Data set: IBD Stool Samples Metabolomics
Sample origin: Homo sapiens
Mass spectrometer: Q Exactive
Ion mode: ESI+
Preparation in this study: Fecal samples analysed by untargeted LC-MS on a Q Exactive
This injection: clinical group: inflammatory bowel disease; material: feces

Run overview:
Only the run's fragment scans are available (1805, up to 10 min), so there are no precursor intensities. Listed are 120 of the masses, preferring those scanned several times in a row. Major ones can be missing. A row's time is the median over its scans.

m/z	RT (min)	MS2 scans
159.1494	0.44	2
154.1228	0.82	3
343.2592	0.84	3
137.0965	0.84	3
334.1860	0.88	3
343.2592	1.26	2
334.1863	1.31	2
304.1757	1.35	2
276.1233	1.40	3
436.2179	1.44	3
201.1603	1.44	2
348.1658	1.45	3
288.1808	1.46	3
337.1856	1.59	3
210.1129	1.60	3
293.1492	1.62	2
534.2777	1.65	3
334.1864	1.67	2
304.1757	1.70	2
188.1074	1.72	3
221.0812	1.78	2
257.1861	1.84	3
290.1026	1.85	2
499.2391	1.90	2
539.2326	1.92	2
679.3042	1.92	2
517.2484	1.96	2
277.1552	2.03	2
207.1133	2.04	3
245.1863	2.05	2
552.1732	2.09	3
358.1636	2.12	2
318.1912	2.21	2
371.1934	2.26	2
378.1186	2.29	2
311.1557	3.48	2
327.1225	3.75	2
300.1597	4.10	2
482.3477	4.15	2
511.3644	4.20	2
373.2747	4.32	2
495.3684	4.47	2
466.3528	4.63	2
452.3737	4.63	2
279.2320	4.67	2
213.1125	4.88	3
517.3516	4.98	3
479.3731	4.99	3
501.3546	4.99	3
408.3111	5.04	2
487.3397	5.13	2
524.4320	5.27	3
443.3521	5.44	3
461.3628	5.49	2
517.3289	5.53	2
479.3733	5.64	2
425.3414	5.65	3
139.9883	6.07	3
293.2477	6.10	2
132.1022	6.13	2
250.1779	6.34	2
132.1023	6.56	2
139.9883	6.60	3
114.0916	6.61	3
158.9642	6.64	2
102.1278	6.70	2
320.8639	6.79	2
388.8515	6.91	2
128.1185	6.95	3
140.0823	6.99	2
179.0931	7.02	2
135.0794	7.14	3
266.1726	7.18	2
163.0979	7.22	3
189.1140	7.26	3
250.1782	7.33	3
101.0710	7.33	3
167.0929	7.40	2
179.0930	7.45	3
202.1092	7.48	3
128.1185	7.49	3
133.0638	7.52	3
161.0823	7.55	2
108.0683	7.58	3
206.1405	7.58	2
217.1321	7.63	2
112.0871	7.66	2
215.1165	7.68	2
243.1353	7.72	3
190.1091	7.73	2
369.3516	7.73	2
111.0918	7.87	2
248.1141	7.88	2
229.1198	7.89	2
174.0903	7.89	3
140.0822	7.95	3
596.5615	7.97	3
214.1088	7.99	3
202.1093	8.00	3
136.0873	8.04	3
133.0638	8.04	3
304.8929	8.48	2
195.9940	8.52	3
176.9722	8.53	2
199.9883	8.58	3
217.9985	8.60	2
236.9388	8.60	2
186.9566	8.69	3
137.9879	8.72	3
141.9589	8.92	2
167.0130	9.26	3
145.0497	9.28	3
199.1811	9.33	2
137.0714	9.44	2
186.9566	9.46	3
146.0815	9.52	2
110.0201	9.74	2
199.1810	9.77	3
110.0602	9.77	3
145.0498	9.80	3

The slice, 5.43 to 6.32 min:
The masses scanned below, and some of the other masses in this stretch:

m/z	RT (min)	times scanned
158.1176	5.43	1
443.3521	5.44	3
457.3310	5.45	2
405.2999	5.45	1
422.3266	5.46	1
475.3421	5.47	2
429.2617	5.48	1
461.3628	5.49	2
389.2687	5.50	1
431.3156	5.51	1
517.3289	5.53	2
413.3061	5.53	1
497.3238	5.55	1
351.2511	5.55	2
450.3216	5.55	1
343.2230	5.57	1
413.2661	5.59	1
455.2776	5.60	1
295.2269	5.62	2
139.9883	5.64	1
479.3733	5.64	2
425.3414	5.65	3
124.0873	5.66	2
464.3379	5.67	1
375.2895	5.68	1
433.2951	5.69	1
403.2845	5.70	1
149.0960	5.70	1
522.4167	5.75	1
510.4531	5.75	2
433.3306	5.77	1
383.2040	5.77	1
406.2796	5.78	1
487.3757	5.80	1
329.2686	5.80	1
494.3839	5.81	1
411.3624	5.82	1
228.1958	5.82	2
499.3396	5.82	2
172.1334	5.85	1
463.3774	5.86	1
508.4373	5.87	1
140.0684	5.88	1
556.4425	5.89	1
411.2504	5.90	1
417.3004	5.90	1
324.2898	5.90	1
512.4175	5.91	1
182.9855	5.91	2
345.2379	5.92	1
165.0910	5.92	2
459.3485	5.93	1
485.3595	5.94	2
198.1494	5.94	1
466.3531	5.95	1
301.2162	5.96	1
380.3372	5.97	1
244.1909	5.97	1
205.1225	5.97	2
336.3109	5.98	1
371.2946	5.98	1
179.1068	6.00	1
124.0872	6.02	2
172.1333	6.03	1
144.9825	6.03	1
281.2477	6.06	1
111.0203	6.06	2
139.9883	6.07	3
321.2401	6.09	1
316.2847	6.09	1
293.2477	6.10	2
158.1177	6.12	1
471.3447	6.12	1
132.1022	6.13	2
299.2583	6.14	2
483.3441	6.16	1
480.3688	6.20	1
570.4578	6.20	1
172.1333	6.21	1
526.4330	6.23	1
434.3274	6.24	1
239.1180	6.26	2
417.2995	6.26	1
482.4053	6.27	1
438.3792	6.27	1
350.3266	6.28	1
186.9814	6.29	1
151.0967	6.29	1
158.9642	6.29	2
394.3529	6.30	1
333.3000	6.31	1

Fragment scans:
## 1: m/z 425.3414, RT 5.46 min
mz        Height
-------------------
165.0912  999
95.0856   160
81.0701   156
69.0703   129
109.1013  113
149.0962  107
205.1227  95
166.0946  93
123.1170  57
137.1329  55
The ion is C29H45O2+. (p = 1.00). Class: Prenol lipids.
Fragment ions: 205.1227 C13H17O2+ | 165.0912 C10H13O2+ | 149.0962 C10H13O+ | 137.1329 C10H17+ | 123.1170 C9H15+ | 109.1013 C8H13+ | 95.0856 C7H11+ | 81.0701 C6H9+ | 69.0703 C5H9+

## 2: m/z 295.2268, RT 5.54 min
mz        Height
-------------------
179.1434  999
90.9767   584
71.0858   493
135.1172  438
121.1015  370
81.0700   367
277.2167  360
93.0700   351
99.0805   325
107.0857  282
Likely formula C18H30O3 ([M+H]+, ion C18H31O3+). (p = 0.81).
Fragment ions: 277.2167 C18H29O2+ (H2O lost) | 179.1434 C12H19O+ | 135.1172 C10H15+ | 121.1015 C9H13+ | 107.0857 C8H11+ | 99.0805 C6H11O+ | 93.0700 C7H9+ | 81.0700 C6H9+ | 71.0858 C5H11+

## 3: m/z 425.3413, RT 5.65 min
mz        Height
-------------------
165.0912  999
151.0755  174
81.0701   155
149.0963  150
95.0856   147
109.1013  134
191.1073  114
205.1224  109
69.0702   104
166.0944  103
Tentatively alpha-Tocotrienol, CC(C)=CCCC(C)=CCCC(C)=CCCC1(C)CCc2c(C)c(O)c(C)c(C)c2O1 (C29H44O2, [M+H]+). (p = 0.65).
Fragment ions: 205.1224 C13H17O2+ | 191.1073 C12H15O2+ | 165.0912 C10H13O2+ | 151.0755 C9H11O2+ | 149.0963 C10H13O+ | 109.1013 C8H13+ | 95.0856 C7H11+ | 81.0701 C6H9+ | 69.0702 C5H9+
Chance of each structure for C29H44O2 [M+H]+: alpha-Tocotrienol, CC(C)=CCCC(C)=CCCC(C)=CCCC1(C)CCc2c(C)c(O)c(C)c(C)c2O1 0.65 | C=CC(=C(C)CCC=C(C)CCCC(C)C)C1(C)CCc2c(C)c(O)c(C)c(C)c2O1 0.03 | something else 0.32

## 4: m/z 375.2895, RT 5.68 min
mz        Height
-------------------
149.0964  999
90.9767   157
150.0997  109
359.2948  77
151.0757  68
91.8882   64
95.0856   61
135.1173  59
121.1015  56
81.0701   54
Likely formula C24H38O3 ([M+H]+, ion C24H39O3+). (p = 0.77).
Fragment ions: 151.0757 C9H11O2+ | 149.0964 C10H13O+ | 135.1173 C10H15+ | 121.1015 C9H13+ | 95.0856 C7H11+ | 81.0701 C6H9+

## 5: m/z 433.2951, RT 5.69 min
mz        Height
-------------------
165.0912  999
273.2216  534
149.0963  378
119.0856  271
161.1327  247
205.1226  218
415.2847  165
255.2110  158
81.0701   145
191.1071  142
The ion is C26H41O5+. (p = 0.99).
Fragment ions: 415.2847 C26H39O4+ (H2O lost) | 273.2216 C19H29O+ | 255.2110 C19H27+ | 205.1226 C13H17O2+ | 191.1071 C12H15O2+ | 165.0912 C10H13O2+ | 161.1327 C12H17+ | 149.0963 C10H13O+ | 119.0856 C9H11+ | 81.0701 C6H9+

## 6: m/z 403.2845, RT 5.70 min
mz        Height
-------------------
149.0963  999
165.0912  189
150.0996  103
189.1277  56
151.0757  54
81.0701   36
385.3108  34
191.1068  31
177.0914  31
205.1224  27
Ion formula probably C25H39O4+. (p = 0.78).
Fragment ions: 189.1277 C13H17O+ | 165.0912 C10H13O2+ | 151.0757 C9H11O2+ | 149.0963 C10H13O+

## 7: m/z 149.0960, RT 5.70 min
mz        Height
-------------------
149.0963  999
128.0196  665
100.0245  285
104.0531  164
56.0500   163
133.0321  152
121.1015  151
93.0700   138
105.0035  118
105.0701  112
Ion formula probably C10H13O+.

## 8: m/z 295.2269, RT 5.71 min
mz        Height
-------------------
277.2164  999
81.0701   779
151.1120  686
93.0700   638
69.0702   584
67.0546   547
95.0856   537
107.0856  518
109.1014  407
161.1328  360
Likely formula C18H30O3 ([M+H]+, ion C18H31O3+). (p = 0.97). Class: Fatty Acyls.
Fragment ions: 277.2164 C18H29O2+ (H2O lost) | 161.1328 C12H17+ | 151.1120 C10H15O+ | 109.1014 C8H13+ | 107.0856 C8H11+ | 95.0856 C7H11+ | 93.0700 C7H9+ | 81.0701 C6H9+ | 69.0702 C5H9+ | 67.0546 C5H7+

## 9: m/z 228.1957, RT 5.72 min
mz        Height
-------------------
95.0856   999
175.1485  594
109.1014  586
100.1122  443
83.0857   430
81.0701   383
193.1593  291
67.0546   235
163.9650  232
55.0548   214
The ion is C13H26NO2+. (p = 1.00).
Fragment ions: 193.1593 C13H21O+ (H2O + NH3 lost) | 175.1485 C13H19+ (2 H2O + NH3 lost) | 109.1014 C8H13+ | 100.1122 C6H14N+ | 95.0856 C7H11+ | 83.0857 C6H11+ | 81.0701 C6H9+ | 67.0546 C5H7+ | 55.0548 C4H7+

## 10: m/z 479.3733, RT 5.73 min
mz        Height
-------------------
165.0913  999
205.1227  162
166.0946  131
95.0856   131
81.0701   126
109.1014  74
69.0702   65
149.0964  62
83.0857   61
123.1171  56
[M+H]+ of C29H50O5; a weak lead is Cc1c(C)c2c(c(C)c1O)CCC(C)(CCCC(C)CCCC(C)(O)CCC(O)C(C)(C)O)O2 or something close to it. (p = 0.51).
Fragment ions: 205.1227 C13H17O2+ | 165.0913 C10H13O2+ | 149.0964 C10H13O+ | 123.1171 C9H15+ | 109.1014 C8H13+ | 95.0856 C7H11+ | 83.0857 C6H11+ | 81.0701 C6H9+ | 69.0702 C5H9+
Chance of each structure for C29H50O5 [M+H]+: Cc1c(C)c2c(c(C)c1O)CCC(C)(CCCC(C)CCCC(C)(O)CCC(O)C(C)(C)O)O2 0.12 | CCC(O)C(O)CCC(C)(O)CCCC(C)CCCC1(C)CCc2c(C)c(O)c(C)c(C)c2O1 0.06 | Cc1c(C)c2c(c(C)c1O)CCC(C)(CCCC(CO)CCCC(CO)CCCC(C)CO)O2 0.04 | something else 0.78

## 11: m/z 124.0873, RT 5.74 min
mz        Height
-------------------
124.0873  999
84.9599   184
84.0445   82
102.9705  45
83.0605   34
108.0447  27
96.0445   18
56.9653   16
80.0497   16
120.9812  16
Ion formula probably C6H10N3+. This spectrum alone may not be enough to confirm it.

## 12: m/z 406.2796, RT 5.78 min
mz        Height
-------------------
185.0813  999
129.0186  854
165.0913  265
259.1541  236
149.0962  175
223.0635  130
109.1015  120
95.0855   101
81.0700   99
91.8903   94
Likely formula C20H36O7 ([M+NH4]+, ion C20H40NO7+). This scan alone may not settle the call. (p = 0.83).
Fragment ions: 259.1541 C13H23O5+ | 185.0813 C9H13O4+ | 165.0913 C10H13O2+ | 149.0962 C10H13O+ | 129.0186 C5H5O4+ | 109.1015 C8H13+ | 95.0855 C7H11+ | 81.0700 C6H9+
Chance of each structure for C20H36O7 [M+NH4]+: CCCCCCOC(=O)C(O)(CC(=O)OCCCC)CC(=O)OCCCC 0.22 | CCCCCCOC(=O)CC(O)(CC(=O)OCCCC)C(=O)OCCCC (in silico) 0.12 | tributyl 2-ethoxypropane-1,2,3-tricarboxylate, CCCCOC(=O)CC(CC(=O)OCCCC)(OCC)C(=O)OCCCC 0.03 | something else 0.63

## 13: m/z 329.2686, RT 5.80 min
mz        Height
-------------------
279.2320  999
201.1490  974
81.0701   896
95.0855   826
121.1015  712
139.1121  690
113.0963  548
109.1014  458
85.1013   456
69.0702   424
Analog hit: FA 18:1;O methyl ester | [M+H-H2O]+ | delta +34.0055 | +H2O2. That gives C19H37O4+. The link is tentative.
Fragment ions: 279.2320 C18H31O2+ | 139.1121 C9H15O+ | 121.1015 C9H13+ | 109.1014 C8H13+ | 95.0855 C7H11+ | 85.1013 C6H13+ | 81.0701 C6H9+ | 69.0702 C5H9+

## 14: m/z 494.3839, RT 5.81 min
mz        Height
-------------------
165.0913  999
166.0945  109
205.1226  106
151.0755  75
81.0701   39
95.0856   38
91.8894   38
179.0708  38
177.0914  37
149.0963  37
Likely formula C29H48O5 ([M+NH4]+, ion C29H52NO5+). (p = 0.98). Class: Prenol lipids.
Fragment ions: 205.1226 C13H17O2+ | 165.0913 C10H13O2+ | 151.0755 C9H11O2+
Chance of each structure for C29H48O5 [M+NH4]+: Cc1c(C)c2c(c(C)c1O)CCC(C)(CCCC(C)CCCC(C)(O)CCCC(C)C(=O)O)O2 (in silico) 0.16 | something else 0.84

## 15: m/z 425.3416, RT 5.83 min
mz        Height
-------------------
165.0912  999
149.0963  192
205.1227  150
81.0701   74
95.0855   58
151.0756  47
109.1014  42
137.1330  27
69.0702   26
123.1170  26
Likely formula C29H44O2 ([M+H]+, ion C29H45O2+). (p = 0.87). Class: Prenol lipids.
Fragment ions: 205.1227 C13H17O2+ | 165.0912 C10H13O2+ | 151.0756 C9H11O2+ | 149.0963 C10H13O+ | 109.1014 C8H13+ | 95.0855 C7H11+ | 81.0701 C6H9+
Chance of each structure for C29H44O2 [M+H]+: alpha-Tocotrienol, CC(C)=CCCC(C)=CCCC(C)=CCCC1(C)CCc2c(C)c(O)c(C)c(C)c2O1 0.48 | C=C(CCC=C(C)CCC=C(C)CCC=C(C)C)CCc1c(C)c(O)c(C)c(C)c1O 0.11 | C=CC(=C(C)CCC=C(C)CCCC(C)C)C1(C)CCc2c(C)c(O)c(C)c(C)c2O1 0.05 | something else 0.36

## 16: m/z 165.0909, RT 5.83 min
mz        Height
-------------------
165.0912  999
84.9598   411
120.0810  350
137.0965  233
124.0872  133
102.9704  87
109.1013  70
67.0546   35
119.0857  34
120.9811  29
Precursor loses CO to 137.0965. Low-mass fragments fit 137.0965 C9H13O+, 124.0872 C6H10N3+, 120.0810 C8H10N+, 119.0857 C9H11+, 109.1013 C8H13+, 67.0546 C5H7+.

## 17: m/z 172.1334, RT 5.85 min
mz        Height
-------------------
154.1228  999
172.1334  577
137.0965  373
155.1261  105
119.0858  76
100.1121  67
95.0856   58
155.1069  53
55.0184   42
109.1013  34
[M+H]+, C9H17NO2, NCC1(CC(=O)O)CCCCC1, gabapentin [level 2]. Compound class: Carboxylic acids and derivatives.
Fragment ions: 172.1334 precursor | 155.1069 C9H15O2+ (NH3 lost) | 154.1228 C9H16NO+ (H2O lost) | 137.0965 C9H13O+ (H2O + NH3 lost) | 119.0858 C9H11+ (2 H2O + NH3 lost) | 109.1013 C8H13+ (CH5NO2 lost) | 95.0856 C7H11+ (C2H7NO2 lost) | 55.0184 C3H3O+

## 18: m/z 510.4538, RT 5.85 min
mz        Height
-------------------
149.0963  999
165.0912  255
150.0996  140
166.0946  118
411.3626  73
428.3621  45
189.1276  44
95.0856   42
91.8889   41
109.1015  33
Low-mass fragments fit 149.0963 C10H13O+. Candidate ion formulas, none certain: C31H60NO4+ 0.35.

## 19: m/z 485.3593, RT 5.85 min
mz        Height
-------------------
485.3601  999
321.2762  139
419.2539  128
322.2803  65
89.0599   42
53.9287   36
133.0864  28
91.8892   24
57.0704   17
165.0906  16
Ion formula probably C29H50NaO4+. Another ion of the same compound would help confirm this.

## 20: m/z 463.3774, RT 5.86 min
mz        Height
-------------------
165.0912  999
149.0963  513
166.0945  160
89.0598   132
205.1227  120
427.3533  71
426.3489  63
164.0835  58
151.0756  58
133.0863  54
Likely formula C29H50O4 ([M+H]+, ion C29H51O4+). (p = 0.87). Class: Prenol lipids.
Fragment ions: 205.1227 C13H17O2+ | 165.0912 C10H13O2+ | 151.0756 C9H11O2+ | 149.0963 C10H13O+

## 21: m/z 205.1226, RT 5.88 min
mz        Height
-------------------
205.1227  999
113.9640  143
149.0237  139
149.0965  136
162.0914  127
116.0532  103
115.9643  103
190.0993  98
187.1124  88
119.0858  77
Precursor loses H2O to 187.1124. Low-mass fragments fit 149.0965 C10H13O+, 119.0858 C9H11+.

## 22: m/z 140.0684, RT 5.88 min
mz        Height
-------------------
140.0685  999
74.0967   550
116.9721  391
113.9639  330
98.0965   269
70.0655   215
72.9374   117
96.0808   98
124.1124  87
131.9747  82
Low-mass fragments fit 70.0655 C4H8N+.

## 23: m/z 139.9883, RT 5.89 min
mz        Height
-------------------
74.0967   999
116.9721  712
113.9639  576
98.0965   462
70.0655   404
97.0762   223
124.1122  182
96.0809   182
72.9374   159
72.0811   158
Unknown.

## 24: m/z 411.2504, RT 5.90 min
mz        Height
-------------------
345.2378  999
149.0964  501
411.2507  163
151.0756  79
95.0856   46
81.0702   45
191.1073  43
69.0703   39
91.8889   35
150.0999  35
The ion is C19H40O7P+. This scan alone may not settle the call.

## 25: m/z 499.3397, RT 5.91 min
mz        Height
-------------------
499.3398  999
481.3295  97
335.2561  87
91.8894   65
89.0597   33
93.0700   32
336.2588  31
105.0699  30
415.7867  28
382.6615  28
Appears at about the same time as scan 14, and together they fit one molecule, C29H48O5, as [M+NH4]+ there and [M+Na]+ here. The ion is then C29H48NaO5+.

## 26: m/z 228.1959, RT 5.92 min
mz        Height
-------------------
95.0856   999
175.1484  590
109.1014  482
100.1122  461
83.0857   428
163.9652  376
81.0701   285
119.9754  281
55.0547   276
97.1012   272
The ion is C13H26NO2+. (p = 1.00).
Fragment ions: 175.1484 C13H19+ (2 H2O + NH3 lost) | 109.1014 C8H13+ | 100.1122 C6H14N+ | 97.1012 C7H13+ | 95.0856 C7H11+ | 83.0857 C6H11+ | 81.0701 C6H9+ | 55.0547 C4H7+

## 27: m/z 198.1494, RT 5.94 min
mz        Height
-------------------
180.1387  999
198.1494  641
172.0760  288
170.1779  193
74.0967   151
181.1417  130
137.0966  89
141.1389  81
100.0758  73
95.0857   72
Ion formula probably C11H20NO2+. (p = 0.59).
Fragment ions: 198.1494 precursor | 180.1387 C11H18NO+ (H2O lost) | 137.0966 C9H13O+ (C2H7NO lost) | 100.0758 C5H10NO+ (C6H10O lost) | 95.0857 C7H11+ | 74.0967 C4H12N+

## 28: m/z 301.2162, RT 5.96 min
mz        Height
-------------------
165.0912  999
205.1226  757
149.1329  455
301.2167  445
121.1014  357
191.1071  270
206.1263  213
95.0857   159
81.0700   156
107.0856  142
The ion is C20H29O2+. (p = 1.00).
Fragment ions: 301.2167 precursor | 205.1226 C13H17O2+ (C7H12 lost) | 191.1071 C12H15O2+ | 165.0912 C10H13O2+ | 149.1329 C11H17+ | 121.1014 C9H13+ | 107.0856 C8H11+ | 95.0857 C7H11+ | 81.0700 C6H9+

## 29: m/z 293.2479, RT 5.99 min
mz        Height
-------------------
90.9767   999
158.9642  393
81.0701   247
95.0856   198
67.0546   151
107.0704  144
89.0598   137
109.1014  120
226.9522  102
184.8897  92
The ion is C19H33O2+. Much of the strong signal is not assigned to this ion.

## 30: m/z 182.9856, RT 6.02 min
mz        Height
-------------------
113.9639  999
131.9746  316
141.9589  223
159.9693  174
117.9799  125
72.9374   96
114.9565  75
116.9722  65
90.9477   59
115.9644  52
Reads as inorganic or metal-containing ion. (p = 0.80)

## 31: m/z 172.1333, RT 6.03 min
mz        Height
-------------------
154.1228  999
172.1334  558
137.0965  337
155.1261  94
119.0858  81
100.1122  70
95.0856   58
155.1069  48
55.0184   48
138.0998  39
[M+H]+, C9H17NO2, NCC1(CC(=O)O)CCCCC1, gabapentin [level 2].
Fragment ions: 172.1334 precursor | 155.1069 C9H15O2+ (NH3 lost) | 154.1228 C9H16NO+ (H2O lost) | 137.0965 C9H13O+ (H2O + NH3 lost) | 119.0858 C9H11+ (2 H2O + NH3 lost) | 95.0856 C7H11+ (C2H7NO2 lost) | 55.0184 C3H3O+

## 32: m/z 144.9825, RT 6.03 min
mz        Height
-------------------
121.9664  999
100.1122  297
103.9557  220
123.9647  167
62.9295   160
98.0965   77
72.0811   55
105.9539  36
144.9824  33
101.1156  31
Reads as inorganic or metal-containing ion. (p = 0.80)

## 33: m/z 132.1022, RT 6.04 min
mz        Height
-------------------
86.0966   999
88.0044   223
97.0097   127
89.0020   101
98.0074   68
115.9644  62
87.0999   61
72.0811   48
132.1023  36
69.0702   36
Likely formula C6H13NO2 ([M+H]+, ion C6H14NO2+). (p = 1.00).
Fragment ions: 132.1023 precursor | 86.0966 C5H12N+ (CH2O2 lost) | 72.0811 C4H10N+ (C2H4O2 lost)
Chance of each structure for C6H13NO2 [M+H]+: Leucine, CC(C)CC(N)C(=O)O 0.13 | Isoleucine, CCC(C)C(N)C(=O)O 0.06 | Norleucine, CCCCC(N)C(=O)O 0.04 | something else 0.77

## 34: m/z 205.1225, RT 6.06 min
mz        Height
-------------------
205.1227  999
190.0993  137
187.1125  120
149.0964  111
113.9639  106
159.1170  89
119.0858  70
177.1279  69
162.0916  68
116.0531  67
Likely formula C13H16O2 ([M+H]+, ion C13H17O2+). (p = 0.85).
Fragment ions: 205.1227 precursor | 190.0993 C12H14O2+• | 187.1125 C13H15O+ (H2O lost) | 177.1279 C12H17O+ (CO lost) | 159.1170 C12H15+ (CH2O2 lost) | 149.0964 C10H13O+ (C3H4O lost) | 119.0858 C9H11+ (C4H6O2 lost)
Chance of each structure for C13H16O2 [M+H]+: 2,5,7,8-tetramethyl-2H-chromen-6-ol, Cc1c(C)c2c(c(C)c1O)C=CC(C)O2 0.23 | 5-methoxy-2,6,7-trimethyl-2,3-dihydroinden-1-one, COc1cc2c(c(C)c1C)C(=O)C(C)C2 0.06 | something else 0.71

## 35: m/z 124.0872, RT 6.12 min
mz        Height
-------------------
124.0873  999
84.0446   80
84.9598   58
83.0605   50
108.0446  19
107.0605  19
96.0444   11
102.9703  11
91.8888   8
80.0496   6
Ion formula probably C6H10N3+.

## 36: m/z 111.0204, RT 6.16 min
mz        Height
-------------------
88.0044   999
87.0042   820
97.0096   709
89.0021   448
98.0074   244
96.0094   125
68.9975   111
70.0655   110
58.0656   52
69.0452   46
No confident match or formula.

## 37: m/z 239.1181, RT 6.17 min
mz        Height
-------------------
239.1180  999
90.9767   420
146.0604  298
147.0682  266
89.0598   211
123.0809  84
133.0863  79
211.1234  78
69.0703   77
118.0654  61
Ion formula probably C15H15N2O+. This spectrum alone may not be enough to confirm it.

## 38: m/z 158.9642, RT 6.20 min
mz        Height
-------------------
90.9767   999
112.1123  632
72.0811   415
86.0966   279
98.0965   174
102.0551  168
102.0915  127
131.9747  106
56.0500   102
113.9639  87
Not annotated.

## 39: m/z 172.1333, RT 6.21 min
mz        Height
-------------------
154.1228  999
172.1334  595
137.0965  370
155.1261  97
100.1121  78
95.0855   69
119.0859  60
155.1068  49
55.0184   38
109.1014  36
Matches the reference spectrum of gabapentin. Formula C9H17NO2, ion [M+H]+, structure NCC1(CC(=O)O)CCCCC1. Compound class: Organic acids and derivatives > Carboxylic acids and derivatives.
Fragment ions: 172.1334 precursor | 155.1068 C9H15O2+ (NH3 lost) | 154.1228 C9H16NO+ (H2O lost) | 137.0965 C9H13O+ (H2O + NH3 lost) | 119.0859 C9H11+ (2 H2O + NH3 lost) | 109.1014 C8H13+ (CH5NO2 lost) | 95.0855 C7H11+ (C2H7NO2 lost) | 55.0184 C3H3O+

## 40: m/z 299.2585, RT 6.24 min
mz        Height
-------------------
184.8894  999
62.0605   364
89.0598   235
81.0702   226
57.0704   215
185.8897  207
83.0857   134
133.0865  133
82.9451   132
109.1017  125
The ion is C18H35O3+. This scan alone may not settle the call. Much of the strong signal is not assigned to this ion.

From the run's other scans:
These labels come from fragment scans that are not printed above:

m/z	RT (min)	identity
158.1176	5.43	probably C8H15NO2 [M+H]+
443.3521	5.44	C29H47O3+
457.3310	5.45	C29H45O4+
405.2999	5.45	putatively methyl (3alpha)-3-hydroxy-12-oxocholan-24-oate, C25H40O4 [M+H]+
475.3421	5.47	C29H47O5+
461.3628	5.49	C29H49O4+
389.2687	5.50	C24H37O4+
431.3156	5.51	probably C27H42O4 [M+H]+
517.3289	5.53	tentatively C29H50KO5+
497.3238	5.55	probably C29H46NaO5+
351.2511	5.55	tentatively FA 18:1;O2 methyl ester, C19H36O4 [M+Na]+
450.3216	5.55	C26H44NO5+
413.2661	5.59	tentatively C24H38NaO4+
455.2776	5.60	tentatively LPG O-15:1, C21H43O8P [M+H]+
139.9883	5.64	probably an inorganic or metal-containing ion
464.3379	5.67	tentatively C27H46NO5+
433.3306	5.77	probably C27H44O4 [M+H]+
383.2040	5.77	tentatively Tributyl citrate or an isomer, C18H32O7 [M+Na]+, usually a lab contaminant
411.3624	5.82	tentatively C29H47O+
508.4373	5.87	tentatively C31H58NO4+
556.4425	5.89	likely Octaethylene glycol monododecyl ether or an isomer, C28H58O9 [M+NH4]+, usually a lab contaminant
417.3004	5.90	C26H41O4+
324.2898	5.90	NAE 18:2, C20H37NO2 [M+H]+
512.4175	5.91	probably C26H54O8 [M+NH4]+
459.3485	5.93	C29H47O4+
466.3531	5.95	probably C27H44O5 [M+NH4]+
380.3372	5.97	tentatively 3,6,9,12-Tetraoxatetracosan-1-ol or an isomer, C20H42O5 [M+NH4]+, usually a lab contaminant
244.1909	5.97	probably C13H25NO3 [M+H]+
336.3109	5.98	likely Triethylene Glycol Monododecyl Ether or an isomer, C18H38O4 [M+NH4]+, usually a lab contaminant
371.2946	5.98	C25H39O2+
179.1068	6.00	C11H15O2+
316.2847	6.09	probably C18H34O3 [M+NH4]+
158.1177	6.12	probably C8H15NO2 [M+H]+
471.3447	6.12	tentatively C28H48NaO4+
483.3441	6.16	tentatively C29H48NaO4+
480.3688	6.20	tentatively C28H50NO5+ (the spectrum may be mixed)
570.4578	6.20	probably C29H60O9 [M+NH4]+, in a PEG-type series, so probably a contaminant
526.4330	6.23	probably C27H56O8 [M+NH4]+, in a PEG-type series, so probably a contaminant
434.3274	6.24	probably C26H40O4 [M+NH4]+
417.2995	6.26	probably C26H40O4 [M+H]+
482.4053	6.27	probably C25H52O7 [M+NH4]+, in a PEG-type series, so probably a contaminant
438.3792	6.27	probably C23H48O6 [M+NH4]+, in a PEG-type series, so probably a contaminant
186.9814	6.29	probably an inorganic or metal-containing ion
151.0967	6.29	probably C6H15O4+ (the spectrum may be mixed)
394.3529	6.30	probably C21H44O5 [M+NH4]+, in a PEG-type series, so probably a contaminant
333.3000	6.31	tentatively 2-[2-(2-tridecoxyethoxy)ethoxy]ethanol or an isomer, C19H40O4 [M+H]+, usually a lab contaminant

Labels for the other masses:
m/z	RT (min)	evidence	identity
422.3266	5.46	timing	probably [M+NH4]+ of the molecule that gives 405.2999 (C25H40O4)
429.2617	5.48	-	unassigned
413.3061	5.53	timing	probably [M+H-H2O]+ of the molecule that gives 431.3156 (C27H42O4)
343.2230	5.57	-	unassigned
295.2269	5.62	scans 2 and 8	probably C18H30O3 [M+H]+
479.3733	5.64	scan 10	tentatively Cc1c(C)c2c(c(C)c1O)CCC(C)(CCCC(C)CCCC(C)(O)CCC(O)C(C)(C)O)O2 or an isomer, C29H50O5 [M+H]+
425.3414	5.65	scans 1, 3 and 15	tentatively alpha-Tocotrienol, C29H44O2 [M+H]+
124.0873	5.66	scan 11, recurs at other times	tentatively C6H10N3+ (perhaps background, or a peak's tail)
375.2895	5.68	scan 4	probably C24H38O3 [M+H]+
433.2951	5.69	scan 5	C26H41O5+
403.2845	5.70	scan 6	tentatively C25H39O4+
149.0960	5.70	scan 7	tentatively C10H13O+
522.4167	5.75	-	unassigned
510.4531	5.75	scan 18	unassigned
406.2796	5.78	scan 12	probably C20H36O7 [M+NH4]+
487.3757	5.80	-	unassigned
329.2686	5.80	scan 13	C19H37O4+
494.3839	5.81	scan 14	probably C29H48O5 [M+NH4]+
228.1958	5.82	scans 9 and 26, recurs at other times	C13H26NO2+ (perhaps background, or a peak's tail)
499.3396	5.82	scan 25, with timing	probably [M+Na]+ of the molecule that gives 494.3839 (C29H48O5)
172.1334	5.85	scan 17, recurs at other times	putatively gabapentin, C9H17NO2 [M+H]+ (perhaps background, or a peak's tail)
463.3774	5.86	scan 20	probably C29H50O4 [M+H]+
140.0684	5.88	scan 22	unassigned
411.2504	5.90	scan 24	probably C19H40O7P+
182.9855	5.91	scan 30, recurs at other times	probably an inorganic or metal-containing ion (perhaps background, or a peak's tail)
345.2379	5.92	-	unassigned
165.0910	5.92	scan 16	unassigned
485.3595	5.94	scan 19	tentatively C29H50NaO4+
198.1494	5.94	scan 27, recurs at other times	tentatively C11H20NO2+ (perhaps background, or a peak's tail)
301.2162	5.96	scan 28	C20H29O2+
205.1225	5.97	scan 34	probably C13H16O2 [M+H]+
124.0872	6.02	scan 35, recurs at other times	tentatively C6H10N3+ (perhaps background, or a peak's tail)
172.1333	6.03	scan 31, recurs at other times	putatively gabapentin, C9H17NO2 [M+H]+ (perhaps background, or a peak's tail)
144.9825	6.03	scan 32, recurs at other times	probably an inorganic or metal-containing ion (perhaps background, or a peak's tail)
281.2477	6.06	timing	probably [M+H-H2O]+ of the molecule that gives 316.2847 (C18H34O3)
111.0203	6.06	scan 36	unassigned
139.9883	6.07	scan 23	unassigned
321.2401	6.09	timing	probably [M+Na]+ of the molecule that gives 316.2847 (C18H34O3)
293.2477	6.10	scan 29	probably C19H33O2+ (the spectrum may be mixed)
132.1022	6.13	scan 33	probably C6H13NO2 [M+H]+
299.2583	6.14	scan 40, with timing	probably [M+H]+ of the molecule that gives 316.2847 (C18H34O3)
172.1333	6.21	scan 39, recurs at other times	putatively gabapentin, C9H17NO2 [M+H]+ (perhaps background, or a peak's tail)
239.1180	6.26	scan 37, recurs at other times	tentatively C15H15N2O+ (perhaps background, or a peak's tail)
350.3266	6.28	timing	probably [M+NH4]+ of the molecule that gives 333.3000 (tentatively 2-[2-(2-tridecoxyethoxy)ethoxy]ethanol or an isomer), usually a lab contaminant
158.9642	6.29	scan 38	unassigned

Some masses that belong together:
- At 5.45 min, 2 masses probably come from one molecule, putatively methyl (3alpha)-3-hydroxy-12-oxocholan-24-oate (C25H40O4): 405.2999 [M+H]+ and 422.3266 [M+NH4]+.
- At 5.51 min, 2 masses probably come from one molecule, C27H42O4: 431.3156 [M+H]+ and 413.3061 [M+H-H2O]+.
- At 5.81 min, 2 masses probably come from one molecule, C29H48O5: 494.3839 [M+NH4]+ and 499.3396 [M+Na]+.
- At 6.09 min, 4 masses probably come from one molecule, C18H34O3: 316.2847 [M+NH4]+, 299.2583 [M+H]+, 321.2401 [M+Na]+ and 281.2477 [M+H-H2O]+.
- At 6.31 min, 2 masses probably come from one molecule, tentatively 2-[2-(2-tridecoxyethoxy)ethoxy]ethanol or an isomer (C19H40O4), usually a lab contaminant: 333.3000 [M+H]+ and 350.3266 [M+NH4]+.